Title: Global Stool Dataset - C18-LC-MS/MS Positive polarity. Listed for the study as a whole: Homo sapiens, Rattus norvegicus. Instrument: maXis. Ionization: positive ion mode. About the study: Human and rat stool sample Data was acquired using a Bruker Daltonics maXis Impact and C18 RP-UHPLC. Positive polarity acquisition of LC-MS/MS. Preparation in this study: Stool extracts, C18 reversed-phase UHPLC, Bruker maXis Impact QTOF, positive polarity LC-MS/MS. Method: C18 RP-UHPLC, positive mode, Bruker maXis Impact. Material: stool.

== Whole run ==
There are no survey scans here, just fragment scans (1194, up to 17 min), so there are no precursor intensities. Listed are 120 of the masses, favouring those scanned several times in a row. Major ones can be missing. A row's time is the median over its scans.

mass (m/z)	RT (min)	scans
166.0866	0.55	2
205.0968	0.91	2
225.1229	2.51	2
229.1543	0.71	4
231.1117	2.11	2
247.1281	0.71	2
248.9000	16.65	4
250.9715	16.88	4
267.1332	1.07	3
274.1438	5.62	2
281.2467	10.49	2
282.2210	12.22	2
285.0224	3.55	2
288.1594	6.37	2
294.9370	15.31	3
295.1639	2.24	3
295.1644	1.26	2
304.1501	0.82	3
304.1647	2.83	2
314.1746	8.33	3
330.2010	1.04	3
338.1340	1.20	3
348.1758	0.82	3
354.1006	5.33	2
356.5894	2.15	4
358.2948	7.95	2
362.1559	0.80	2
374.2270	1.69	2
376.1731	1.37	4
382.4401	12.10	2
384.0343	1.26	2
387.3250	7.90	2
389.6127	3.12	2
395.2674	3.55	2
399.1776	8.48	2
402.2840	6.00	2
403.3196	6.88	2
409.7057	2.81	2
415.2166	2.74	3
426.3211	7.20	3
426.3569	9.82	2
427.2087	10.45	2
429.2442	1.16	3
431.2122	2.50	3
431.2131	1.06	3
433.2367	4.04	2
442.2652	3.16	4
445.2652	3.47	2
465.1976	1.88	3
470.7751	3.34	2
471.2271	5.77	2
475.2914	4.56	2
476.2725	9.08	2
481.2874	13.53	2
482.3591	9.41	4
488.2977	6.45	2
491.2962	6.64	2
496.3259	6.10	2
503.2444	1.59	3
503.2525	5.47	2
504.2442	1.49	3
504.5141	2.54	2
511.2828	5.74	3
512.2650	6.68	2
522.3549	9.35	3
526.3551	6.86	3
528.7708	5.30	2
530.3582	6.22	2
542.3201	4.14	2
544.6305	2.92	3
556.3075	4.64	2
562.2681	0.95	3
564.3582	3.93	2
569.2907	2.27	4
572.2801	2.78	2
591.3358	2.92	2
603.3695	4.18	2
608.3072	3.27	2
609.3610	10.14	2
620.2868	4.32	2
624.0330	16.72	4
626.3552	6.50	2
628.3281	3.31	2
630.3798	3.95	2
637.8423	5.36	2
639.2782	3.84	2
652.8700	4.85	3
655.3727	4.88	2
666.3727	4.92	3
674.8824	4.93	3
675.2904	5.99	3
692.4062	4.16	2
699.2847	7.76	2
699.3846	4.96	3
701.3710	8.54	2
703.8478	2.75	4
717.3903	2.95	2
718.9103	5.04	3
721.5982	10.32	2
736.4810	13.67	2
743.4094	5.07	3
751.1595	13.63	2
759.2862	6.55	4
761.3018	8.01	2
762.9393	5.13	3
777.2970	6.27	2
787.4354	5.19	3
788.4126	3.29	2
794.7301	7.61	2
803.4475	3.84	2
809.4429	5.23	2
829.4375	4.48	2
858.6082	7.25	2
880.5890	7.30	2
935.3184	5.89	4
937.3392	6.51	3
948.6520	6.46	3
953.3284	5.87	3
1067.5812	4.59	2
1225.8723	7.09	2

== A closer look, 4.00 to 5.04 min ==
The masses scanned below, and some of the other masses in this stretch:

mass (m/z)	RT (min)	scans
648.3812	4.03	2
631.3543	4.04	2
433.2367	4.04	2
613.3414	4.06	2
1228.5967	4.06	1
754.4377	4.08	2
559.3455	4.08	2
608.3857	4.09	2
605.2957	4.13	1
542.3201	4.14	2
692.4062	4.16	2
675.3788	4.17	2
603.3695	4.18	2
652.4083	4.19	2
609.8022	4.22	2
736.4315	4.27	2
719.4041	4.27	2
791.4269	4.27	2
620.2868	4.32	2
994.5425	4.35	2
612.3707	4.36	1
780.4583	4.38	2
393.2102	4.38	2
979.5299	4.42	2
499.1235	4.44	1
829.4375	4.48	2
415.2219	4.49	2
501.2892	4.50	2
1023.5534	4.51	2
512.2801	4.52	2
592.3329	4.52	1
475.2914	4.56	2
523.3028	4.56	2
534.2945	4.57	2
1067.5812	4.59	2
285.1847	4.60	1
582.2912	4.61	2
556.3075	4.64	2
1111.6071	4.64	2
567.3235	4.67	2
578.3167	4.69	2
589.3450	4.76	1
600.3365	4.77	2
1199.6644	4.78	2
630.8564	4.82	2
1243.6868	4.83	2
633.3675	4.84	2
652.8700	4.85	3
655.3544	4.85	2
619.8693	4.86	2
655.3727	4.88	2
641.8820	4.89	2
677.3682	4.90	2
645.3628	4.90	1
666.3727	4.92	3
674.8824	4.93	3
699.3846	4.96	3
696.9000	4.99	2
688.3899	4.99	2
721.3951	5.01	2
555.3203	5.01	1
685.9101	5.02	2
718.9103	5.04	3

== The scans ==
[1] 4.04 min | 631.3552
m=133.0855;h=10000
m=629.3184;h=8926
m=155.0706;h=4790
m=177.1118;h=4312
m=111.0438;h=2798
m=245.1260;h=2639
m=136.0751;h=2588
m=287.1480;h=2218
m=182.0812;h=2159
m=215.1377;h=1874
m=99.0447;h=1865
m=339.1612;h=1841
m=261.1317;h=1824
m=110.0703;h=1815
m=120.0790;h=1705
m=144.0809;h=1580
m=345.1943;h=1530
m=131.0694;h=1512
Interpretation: Low-mass fragments fit 144.0809 C10H10N+, 99.0447 C5H7O2+.

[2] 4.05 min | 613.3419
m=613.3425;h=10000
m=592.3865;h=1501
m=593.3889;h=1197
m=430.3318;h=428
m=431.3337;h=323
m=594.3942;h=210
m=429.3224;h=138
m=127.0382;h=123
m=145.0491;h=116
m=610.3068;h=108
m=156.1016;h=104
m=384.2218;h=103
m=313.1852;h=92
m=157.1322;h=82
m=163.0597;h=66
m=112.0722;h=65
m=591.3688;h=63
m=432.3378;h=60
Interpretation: Tentative composition C26H54NaO14+. This ion alone may not settle the call.

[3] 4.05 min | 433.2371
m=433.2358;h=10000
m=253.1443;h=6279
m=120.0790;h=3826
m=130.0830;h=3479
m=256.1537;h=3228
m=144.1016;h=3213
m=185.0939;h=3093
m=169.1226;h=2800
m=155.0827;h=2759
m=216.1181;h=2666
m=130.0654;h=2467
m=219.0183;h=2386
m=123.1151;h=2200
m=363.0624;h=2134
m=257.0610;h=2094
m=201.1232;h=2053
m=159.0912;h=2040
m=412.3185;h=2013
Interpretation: Tentative composition C20H37N2O6S+. A better scan would help confirm this.
Peak formulas, by exact mass: 130.0654 C9H8N+ | 144.1016 C7H14NO2+ | 159.0912 C10H11N2+ | 169.1226 C10H17O2+ | 201.1232 C9H17N2O3+ | 256.1537 C13H22NO4+ (C7H15NO2S lost) | 433.2358 precursor

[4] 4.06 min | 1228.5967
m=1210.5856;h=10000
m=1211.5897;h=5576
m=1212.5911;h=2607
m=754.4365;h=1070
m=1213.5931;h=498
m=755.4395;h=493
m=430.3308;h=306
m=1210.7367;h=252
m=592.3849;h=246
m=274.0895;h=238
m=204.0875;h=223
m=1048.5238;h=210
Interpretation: C56H94NO28+; most likely C56H93NO28 as [M+H]+. No structure assigned. Class: Steroids and steroid derivatives.
Peak formulas, by exact mass: 1210.5856 C56H92NO27+ (H2O lost) | 1211.5897 C56H93NO27+•

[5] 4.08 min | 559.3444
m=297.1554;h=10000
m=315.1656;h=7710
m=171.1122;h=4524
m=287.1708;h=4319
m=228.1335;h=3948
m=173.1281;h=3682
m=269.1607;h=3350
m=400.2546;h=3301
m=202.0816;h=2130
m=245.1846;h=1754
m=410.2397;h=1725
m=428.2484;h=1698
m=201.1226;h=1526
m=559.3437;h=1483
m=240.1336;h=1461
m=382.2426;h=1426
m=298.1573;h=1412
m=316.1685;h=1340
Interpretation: C25H47N6O8+; most likely C25H46N6O8 as [M+H]+. No structure assigned.
Peak formulas, by exact mass: 171.1122 C8H15N2O2+ | 173.1281 C8H17N2O2+ | 201.1226 C9H17N2O3+ | 202.0816 C7H12N3O4+ | 228.1335 C10H18N3O3+ | 240.1336 C11H18N3O3+ | 245.1846 C12H25N2O3+ | 269.1607 C12H21N4O3+ | 287.1708 C12H23N4O4+ | 315.1656 C13H23N4O5+ | 400.2546 C18H34N5O5+ (C7H13NO3 lost) | 428.2484 C19H34N5O6+ (C6H13NO2 lost) | 559.3437 precursor

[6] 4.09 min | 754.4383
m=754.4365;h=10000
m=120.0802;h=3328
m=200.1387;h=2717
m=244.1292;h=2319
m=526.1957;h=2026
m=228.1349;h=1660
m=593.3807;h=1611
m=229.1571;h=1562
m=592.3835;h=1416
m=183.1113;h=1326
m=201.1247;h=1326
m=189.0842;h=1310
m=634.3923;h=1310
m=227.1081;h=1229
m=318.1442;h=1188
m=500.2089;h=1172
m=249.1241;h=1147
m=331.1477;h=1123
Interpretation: Tentative composition C39H64NO13+. This ion alone may not settle the call.
Peak formulas, by exact mass: 120.0802 C8H10N+ | 229.1571 C16H21O+ | 318.1442 C18H22O5+• | 331.1477 C26H19+ | 500.2089 C23H34NO11+ | 592.3835 C33H54NO8+ (C6H10O5 lost) | 593.3807 C37H53O6+ | 634.3923 C35H56NO9+ (C4H8O4 lost) | 754.4365 precursor

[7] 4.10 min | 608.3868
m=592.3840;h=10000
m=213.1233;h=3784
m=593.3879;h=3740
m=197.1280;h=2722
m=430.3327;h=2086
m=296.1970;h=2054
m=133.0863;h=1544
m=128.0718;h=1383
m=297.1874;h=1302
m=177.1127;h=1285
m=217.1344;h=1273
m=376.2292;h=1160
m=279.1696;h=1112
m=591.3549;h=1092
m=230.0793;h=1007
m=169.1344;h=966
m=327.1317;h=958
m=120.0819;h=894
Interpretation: Tentative composition C26H58NO14+. A better scan would help confirm this. Much of the strong signal is not assigned to this ion.

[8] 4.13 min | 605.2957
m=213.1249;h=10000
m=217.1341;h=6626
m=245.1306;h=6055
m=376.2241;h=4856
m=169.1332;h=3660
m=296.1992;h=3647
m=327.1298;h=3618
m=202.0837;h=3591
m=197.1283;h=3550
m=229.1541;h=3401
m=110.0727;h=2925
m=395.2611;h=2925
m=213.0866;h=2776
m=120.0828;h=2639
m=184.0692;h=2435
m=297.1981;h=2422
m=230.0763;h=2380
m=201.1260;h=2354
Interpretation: No annotation.

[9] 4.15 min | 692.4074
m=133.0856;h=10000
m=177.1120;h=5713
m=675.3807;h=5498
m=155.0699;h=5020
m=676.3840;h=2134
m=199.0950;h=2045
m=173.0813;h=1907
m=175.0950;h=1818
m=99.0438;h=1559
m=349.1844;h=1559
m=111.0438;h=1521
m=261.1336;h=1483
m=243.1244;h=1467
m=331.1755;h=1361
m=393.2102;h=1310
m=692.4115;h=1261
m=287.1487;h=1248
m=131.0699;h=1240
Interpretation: Tentative composition C30H62NO16+.
Peak formulas, by exact mass: 99.0438 C5H7O2+ | 111.0438 C6H7O2+ | 131.0699 C6H11O3+ | 133.0856 C6H13O3+ | 155.0699 C8H11O3+ | 173.0813 C8H13O4+ | 175.0950 C8H15O4+ | 177.1120 C8H17O4+ | 199.0950 C10H15O4+ | 243.1244 C15H17NO2+• | 261.1336 C12H21O6+ | 287.1487 C14H23O6+ | 331.1755 C16H27O7+ | 349.1844 C16H29O8+ | 675.3807 C30H59O16+ (NH3 lost) | 692.4115 precursor

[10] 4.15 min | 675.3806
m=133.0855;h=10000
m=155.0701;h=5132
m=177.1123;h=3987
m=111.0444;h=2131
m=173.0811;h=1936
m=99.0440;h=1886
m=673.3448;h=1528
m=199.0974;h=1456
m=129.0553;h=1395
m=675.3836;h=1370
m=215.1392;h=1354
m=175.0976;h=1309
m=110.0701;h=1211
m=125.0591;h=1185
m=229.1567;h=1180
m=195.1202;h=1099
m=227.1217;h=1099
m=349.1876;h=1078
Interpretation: C30H59O16+; most likely C30H58O16 as [M+H]+. No structure assigned.
Peak formulas, by exact mass: 99.0440 C5H7O2+ | 111.0444 C6H7O2+ | 125.0591 C7H9O2+ | 129.0553 C6H9O3+ | 133.0855 C6H13O3+ | 155.0701 C8H11O3+ | 173.0811 C8H13O4+ | 177.1123 C8H17O4+ | 229.1567 C16H21O+ | 675.3836 precursor
Candidates for C30H58O16 [M+H]+, with the chance of each: O=C(CCCCC(=O)OCCOCCOCCOCCOCCOCCO)OCCOCCOCCOCCOCCOCCO (in silico) 0.06 | O=C(O)CCCCC(=O)OCCOCCOCCOCCOCCOCCOCCOCCOCCOCCOCCOCCO 0.03 | OCCOCCOCCOCCOCCOCCOC1COC2C(OCCOCCOCCOCCOCCOCCO)COC12 (in silico) 0.03 | none of these 0.88

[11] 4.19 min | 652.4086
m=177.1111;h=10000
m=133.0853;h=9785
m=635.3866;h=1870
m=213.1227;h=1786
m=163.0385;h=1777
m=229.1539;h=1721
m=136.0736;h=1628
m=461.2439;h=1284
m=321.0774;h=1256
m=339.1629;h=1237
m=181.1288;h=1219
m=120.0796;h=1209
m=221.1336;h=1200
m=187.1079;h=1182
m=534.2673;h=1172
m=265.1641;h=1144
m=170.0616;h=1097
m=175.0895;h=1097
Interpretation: Likely HO-PEG14-OH, OCCOCCOCCOCCOCCOCCOCCOCCOCCOCCOCCOCCOCCOCCO (C28H58O15, [M+NH4]+). Class: Organooxygen compounds.
Peak formulas, by exact mass: 133.0853 C6H13O3+ (piece *CCOCCOCCO) | 163.0385 C9H7O3+ | 177.1111 C8H17O4+ (piece *CCOCCOCCOCCO) | 265.1641 C12H25O6+ (piece *CCOCCOCCOCCOCCOCCO) | 339.1629 C14H27O9+ | 635.3866 C28H59O15+ (NH3 lost)
Candidates for C28H58O15 [M+NH4]+, with the chance of each: HO-PEG14-OH, OCCOCCOCCOCCOCCOCCOCCOCCOCCOCCOCCOCCOCCOCCO 0.85 | none of these 0.15

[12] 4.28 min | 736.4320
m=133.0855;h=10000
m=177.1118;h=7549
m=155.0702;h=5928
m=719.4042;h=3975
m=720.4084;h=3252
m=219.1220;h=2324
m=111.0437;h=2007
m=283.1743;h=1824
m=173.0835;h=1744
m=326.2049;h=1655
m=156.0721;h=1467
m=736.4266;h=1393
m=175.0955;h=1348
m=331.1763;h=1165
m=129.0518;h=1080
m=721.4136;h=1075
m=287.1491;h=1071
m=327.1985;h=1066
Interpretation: Tentative composition C32H66NO17+.
Peak formulas, by exact mass: 111.0437 C6H7O2+ | 133.0855 C6H13O3+ | 155.0702 C8H11O3+ | 173.0835 C11H11NO+• | 175.0955 C8H15O4+ | 177.1118 C8H17O4+ | 219.1220 C10H19O5+ | 283.1743 C12H27O7+ | 287.1491 C14H23O6+ | 327.1985 C14H31O8+ | 719.4042 C32H63O17+ (NH3 lost) | 736.4266 precursor

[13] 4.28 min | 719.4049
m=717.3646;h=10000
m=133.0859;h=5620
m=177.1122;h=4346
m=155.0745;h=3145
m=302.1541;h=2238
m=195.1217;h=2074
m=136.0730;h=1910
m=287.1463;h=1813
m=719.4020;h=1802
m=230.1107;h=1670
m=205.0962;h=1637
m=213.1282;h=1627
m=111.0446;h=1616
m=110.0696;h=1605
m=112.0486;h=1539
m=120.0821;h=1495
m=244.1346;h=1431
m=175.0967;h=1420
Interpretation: Low-mass fragments fit 111.0446 C6H7O2+.

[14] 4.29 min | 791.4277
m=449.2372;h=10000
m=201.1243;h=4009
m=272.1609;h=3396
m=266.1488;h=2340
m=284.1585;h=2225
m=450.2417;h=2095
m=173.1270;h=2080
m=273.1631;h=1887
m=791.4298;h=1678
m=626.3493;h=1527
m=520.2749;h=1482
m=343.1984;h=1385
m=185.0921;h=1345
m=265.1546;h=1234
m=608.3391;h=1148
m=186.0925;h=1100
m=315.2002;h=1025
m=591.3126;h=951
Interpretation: [M+H]+ of C37H58N8O11; a weak lead is CC(NC(=O)C(NC(=O)C(N)C(C)O)C(C)C)C(=O)NC(C)C(=O)N1CCCC1C(=O)NC(CO)C(=O)NC(C(=O)NC(Cc1ccccc1)C(=O)O)C(C)C or something close to it. Class: Polypeptides.
Peak formulas, by exact mass: 173.1270 C8H17N2O2+ | 185.0921 C8H13N2O3+ | 201.1243 C12H15N3+• | 265.1546 C14H21N2O3+ | 266.1488 C13H20N3O3+ | 284.1585 C13H22N3O4+ | 791.4298 precursor
Candidates for C37H58N8O11 [M+H]+, with the chance of each: CC(NC(=O)C(NC(=O)C(N)C(C)O)C(C)C)C(=O)NC(C)C(=O)N1CCCC1C(=O)NC(CO)C(=O)NC(C(=O)NC(Cc1ccccc1)C(=O)O)C(C)C 0.39 | none of these 0.61

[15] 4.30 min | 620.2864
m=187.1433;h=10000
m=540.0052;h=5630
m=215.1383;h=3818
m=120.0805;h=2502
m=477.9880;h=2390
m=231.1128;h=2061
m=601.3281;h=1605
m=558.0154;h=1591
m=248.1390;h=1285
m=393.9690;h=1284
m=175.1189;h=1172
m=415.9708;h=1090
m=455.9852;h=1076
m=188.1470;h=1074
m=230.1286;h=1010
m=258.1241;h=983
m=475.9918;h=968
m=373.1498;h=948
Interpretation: Low-mass fragments fit 120.0805 C8H10N+. Often a marker: 120.0805 (phenylalanine immonium); isomers are possible.

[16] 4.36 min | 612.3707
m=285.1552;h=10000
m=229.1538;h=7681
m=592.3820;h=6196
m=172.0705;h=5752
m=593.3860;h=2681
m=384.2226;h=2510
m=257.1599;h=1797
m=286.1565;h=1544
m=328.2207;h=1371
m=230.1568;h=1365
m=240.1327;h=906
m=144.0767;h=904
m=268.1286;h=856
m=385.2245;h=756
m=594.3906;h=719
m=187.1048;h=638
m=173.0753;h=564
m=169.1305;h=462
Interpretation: C28H50N7O8+; most likely C28H49N7O8 as [M+H]+. No structure assigned.
Peak formulas, by exact mass: 144.0767 C5H10N3O2+ | 172.0705 C6H10N3O3+ | 229.1538 C11H21N2O3+ | 240.1327 C11H18N3O3+ | 257.1599 C11H21N4O3+ | 384.2226 C17H30N5O5+

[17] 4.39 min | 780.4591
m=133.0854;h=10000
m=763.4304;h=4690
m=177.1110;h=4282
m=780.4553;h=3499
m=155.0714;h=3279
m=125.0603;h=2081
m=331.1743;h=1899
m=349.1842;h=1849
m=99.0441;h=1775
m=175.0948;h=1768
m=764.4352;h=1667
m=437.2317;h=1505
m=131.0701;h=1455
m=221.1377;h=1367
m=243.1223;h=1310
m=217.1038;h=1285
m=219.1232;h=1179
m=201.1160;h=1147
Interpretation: Precursor loses NH3 to 763.4304. Low-mass fragments fit 125.0603 C7H9O2+.

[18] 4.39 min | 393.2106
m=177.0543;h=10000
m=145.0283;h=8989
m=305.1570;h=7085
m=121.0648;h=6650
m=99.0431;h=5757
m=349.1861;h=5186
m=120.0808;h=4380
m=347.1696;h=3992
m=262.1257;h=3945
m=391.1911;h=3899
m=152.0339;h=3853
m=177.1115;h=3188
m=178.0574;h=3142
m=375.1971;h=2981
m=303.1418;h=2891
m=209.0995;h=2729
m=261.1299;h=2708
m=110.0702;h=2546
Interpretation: Precursor loses H2O to 375.1971, C2H6O to 347.1696. Low-mass fragments fit 120.0808 C8H10N+. Often a marker: 120.0808 (phenylalanine immonium); isomers are possible.

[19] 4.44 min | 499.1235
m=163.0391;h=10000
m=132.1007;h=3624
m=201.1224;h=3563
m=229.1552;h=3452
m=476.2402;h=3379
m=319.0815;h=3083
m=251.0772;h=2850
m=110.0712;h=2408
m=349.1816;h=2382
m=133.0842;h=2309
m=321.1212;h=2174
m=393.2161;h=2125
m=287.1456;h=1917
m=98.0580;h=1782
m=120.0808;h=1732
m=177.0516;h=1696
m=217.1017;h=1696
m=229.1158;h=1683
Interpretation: Low-mass fragments fit 120.0808 C8H10N+. Often a marker: 120.0808 (phenylalanine immonium); isomers are possible.

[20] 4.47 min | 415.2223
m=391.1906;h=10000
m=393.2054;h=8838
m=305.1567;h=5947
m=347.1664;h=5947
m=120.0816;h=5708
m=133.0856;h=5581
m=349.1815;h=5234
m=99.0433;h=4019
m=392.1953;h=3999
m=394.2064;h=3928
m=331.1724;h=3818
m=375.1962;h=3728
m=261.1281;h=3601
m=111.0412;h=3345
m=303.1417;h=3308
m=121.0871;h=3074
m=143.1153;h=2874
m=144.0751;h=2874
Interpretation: Low-mass fragments fit 144.0751 C5H10N3O2+, 120.0816 C8H10N+. Often a marker: 120.0816 (phenylalanine immonium); isomers are possible.

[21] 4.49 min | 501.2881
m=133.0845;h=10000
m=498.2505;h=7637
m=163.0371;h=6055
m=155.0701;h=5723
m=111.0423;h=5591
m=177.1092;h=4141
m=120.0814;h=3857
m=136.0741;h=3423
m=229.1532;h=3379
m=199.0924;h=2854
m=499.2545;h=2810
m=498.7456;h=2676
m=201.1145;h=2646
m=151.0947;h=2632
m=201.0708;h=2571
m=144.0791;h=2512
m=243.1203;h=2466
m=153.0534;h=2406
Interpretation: Low-mass fragments fit 120.0814 C8H10N+. Often a marker: 120.0814 (phenylalanine immonium); isomers are possible.

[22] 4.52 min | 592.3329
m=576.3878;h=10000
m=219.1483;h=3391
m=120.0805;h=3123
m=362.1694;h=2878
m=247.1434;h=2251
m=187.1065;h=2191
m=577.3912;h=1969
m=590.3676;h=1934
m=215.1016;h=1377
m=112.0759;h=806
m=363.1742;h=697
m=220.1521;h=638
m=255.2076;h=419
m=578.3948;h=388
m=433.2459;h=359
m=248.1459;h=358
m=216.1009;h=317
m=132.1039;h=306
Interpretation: Low-mass fragments fit 120.0805 C8H10N+, 112.0759 C6H10NO+. Often a marker: 120.0805 (phenylalanine immonium); isomers are possible.

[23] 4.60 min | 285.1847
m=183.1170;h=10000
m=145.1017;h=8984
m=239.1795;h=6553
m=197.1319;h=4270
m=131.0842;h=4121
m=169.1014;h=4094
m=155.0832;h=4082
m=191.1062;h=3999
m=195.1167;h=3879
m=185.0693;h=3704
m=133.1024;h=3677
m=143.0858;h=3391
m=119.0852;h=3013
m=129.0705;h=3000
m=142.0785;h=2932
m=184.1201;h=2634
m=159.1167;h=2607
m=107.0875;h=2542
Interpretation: Composition C19H25O2+; not identified further.
Peak formulas, by exact mass: 119.0852 C9H11+ (C10H14O2 lost) | 129.0705 C10H9+ (C9H16O2 lost) | 131.0842 C10H11+ (C9H14O2 lost) | 143.0858 C11H11+ (C8H14O2 lost) | 145.1017 C11H13+ (C8H12O2 lost) | 159.1167 C12H15+ (C7H10O2 lost) | 169.1014 C13H13+ (C6H12O2 lost) | 183.1170 C14H15+ (C5H10O2 lost) | 191.1062 C12H15O2+ (C7H10 lost) | 195.1167 C15H15+ (C4H10O2 lost) | 197.1319 C15H17+ (C4H8O2 lost) | 239.1795 C18H23+ (CH2O2 lost)

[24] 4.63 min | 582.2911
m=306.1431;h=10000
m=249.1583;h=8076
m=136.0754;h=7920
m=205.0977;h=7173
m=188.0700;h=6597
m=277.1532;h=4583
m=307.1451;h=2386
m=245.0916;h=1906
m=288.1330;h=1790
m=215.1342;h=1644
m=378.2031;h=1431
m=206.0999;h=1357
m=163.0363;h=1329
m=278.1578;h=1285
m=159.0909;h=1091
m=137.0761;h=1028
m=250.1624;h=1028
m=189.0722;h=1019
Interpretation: C30H40N5O7+; most likely C30H39N5O7 as [M+H]+. No structure assigned.
Peak formulas, by exact mass: 136.0754 C8H10NO+ | 159.0909 C10H11N2+ | 163.0363 C7H5N3O2+• | 188.0700 C11H10NO2+ | 205.0977 C11H13N2O2+ | 245.0916 C13H13N2O3+ | 249.1583 C14H21N2O2+ | 277.1532 C15H21N2O3+ | 288.1330 C15H18N3O3+ | 306.1431 C15H20N3O4+
Candidates for C30H39N5O7 [M+H]+, with the chance of each: CCC(C)C(NC(=O)C(N)Cc1ccc(O)cc1)C(=O)NC(C(=O)NC(Cc1c[nH]c2ccccc12)C(=O)O)C(C)O (in silico) 0.09 | CC(C)CC(NC(=O)C(N)Cc1ccc(O)cc1)C(=O)NC(C(=O)NC(Cc1c[nH]c2ccccc12)C(=O)O)C(C)O (in silico) 0.06 | none of these 0.85

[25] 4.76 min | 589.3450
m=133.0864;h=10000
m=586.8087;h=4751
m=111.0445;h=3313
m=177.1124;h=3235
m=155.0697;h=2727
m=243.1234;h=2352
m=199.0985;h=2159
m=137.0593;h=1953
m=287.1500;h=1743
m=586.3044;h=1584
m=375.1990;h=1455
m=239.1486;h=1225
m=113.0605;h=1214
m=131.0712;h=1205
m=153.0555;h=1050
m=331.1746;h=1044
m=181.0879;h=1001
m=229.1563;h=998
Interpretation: Low-mass fragments fit 113.0605 C6H9O2+, 111.0445 C6H7O2+.

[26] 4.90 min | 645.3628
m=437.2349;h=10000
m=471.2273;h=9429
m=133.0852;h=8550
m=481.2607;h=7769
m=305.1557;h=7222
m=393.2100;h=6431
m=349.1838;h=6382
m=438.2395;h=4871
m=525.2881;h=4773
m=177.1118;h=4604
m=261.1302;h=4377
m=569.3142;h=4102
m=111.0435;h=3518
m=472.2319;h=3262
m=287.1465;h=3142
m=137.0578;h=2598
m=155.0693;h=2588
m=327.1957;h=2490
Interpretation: Unassigned.

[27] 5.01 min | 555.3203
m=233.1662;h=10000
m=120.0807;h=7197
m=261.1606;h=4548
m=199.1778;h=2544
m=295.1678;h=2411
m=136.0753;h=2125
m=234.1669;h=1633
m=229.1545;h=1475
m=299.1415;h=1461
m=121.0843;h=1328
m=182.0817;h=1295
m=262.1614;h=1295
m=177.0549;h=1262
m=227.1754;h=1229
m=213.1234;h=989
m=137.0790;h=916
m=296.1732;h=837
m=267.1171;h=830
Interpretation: C30H43N4O6+; most likely C30H42N4O6 as [M+H]+. No structure assigned.
Peak formulas, by exact mass: 120.0807 C8H10N+ | 136.0753 C8H10NO+ | 177.0549 C10H9O3+ | 182.0817 C9H12NO3+ | 213.1234 C10H17N2O3+ | 227.1754 C12H23N2O2+ | 229.1545 C11H21N2O3+ | 261.1606 C15H21N2O2+ | 267.1171 C21H15+ | 295.1678 C20H23O2+ | 299.1415 C22H19O+
Candidates for C30H42N4O6 [M+H]+, with the chance of each: CC(C)CC(NC(=O)C(N)Cc1ccccc1)C(=O)NC(CC(C)C)C(=O)NC(Cc1ccc(O)cc1)C(=O)O (in silico) 0.07 | CCC(C)C(NC(=O)C(N)Cc1ccccc1)C(=O)NC(CC(C)C)C(=O)NC(Cc1ccc(O)cc1)C(=O)O (in silico) 0.04 | none of these 0.89

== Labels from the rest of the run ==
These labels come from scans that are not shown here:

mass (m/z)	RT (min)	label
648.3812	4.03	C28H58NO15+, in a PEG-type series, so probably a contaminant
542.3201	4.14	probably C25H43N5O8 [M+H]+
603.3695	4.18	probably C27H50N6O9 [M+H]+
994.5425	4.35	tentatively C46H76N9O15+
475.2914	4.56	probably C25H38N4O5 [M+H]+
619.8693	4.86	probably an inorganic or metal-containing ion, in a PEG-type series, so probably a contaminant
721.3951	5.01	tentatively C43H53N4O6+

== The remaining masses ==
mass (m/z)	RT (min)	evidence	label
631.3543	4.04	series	likely an ethoxylated polymer, in a series 44.026 Da apart in neutral mass
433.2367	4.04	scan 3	tentatively C20H37N2O6S+
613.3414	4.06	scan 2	tentatively C26H54NaO14+
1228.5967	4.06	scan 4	probably C56H93NO28 [M+H]+
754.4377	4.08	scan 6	tentatively C39H64NO13+
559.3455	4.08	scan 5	probably C25H46N6O8 [M+H]+
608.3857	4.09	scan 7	tentatively C26H58NO14+ (the spectrum may be mixed), in a PEG-type series, so probably a contaminant
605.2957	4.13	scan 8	no label
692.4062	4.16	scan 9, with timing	probably [M+NH4]+ of the molecule that gives 675.3788 (C30H58O16), in a PEG-type series, so probably a contaminant
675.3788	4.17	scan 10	probably C30H58O16 [M+H]+, in a PEG-type series, so probably a contaminant
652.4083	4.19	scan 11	likely HO-PEG14-OH, C28H58O15 [M+NH4]+, usually a lab contaminant
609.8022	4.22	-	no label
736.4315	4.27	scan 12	tentatively C32H66NO17+, in a PEG-type series, so probably a contaminant
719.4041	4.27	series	likely an ethoxylated polymer, in a series 44.026 Da apart in neutral mass
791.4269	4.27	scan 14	tentatively CC(NC(=O)C(NC(=O)C(N)C(C)O)C(C)C)C(=O)NC(C)C(=O)N1CCCC1C(=O)NC(CO)C(=O)NC(C(=O)NC(Cc1ccccc1)C(=O)O)C(C)C or an isomer, C37H58N8O11 [M+H]+
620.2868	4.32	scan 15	no label
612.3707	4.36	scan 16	probably C28H49N7O8 [M+H]+
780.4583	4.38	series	likely an ethoxylated polymer, in a series 44.026 Da apart in neutral mass
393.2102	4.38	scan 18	no label
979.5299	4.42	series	likely an ethoxylated polymer, in a series 44.026 Da apart in neutral mass
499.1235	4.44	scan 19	no label
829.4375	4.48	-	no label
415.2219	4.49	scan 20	no label
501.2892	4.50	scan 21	no label
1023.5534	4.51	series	likely an ethoxylated polymer, in a series 44.026 Da apart in neutral mass
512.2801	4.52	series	likely an ethoxylated polymer, in a series 44.026 Da apart in neutral mass
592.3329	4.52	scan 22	no label
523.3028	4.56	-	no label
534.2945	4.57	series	likely an ethoxylated polymer, in a series 44.026 Da apart in neutral mass
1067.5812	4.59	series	likely an ethoxylated polymer, in a series 44.026 Da apart in neutral mass
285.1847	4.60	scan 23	C19H25O2+
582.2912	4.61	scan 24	probably C30H39N5O7 [M+H]+
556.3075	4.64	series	likely an ethoxylated polymer, in a series 44.026 Da apart in neutral mass
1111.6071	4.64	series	likely an ethoxylated polymer, in a series 44.026 Da apart in neutral mass
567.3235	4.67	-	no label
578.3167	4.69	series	likely an ethoxylated polymer, in a series 44.026 Da apart in neutral mass
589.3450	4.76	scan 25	no label
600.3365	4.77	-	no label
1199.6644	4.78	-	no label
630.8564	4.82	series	likely an ethoxylated polymer, in a series 44.026 Da apart in neutral mass
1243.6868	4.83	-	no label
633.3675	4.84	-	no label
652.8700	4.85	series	likely an ethoxylated polymer, in a series 44.026 Da apart in neutral mass
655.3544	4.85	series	likely an ethoxylated polymer, in a series 44.026 Da apart in neutral mass
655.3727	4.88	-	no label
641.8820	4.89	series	likely an ethoxylated polymer, in a series 44.026 Da apart in neutral mass
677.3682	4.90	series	likely an ethoxylated polymer, in a series 44.026 Da apart in neutral mass
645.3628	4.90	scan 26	no label
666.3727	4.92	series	likely an ethoxylated polymer, in a series 44.026 Da apart in neutral mass
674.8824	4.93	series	likely an ethoxylated polymer, in a series 44.026 Da apart in neutral mass
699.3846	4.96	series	likely an ethoxylated polymer, in a series 44.026 Da apart in neutral mass
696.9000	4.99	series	likely an ethoxylated polymer, in a series 44.026 Da apart in neutral mass
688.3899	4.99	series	likely an ethoxylated polymer, in a series 44.026 Da apart in neutral mass
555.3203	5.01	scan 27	probably C30H42N4O6 [M+H]+
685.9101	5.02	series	likely an ethoxylated polymer, in a series 44.026 Da apart in neutral mass
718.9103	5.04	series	likely an ethoxylated polymer, in a series 44.026 Da apart in neutral mass

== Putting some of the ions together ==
- At 4.17 min, 2 masses probably come from one molecule, C30H58O16, in a PEG-type series, so probably a contaminant: 675.3788 [M+H]+ and 692.4062 [M+NH4]+.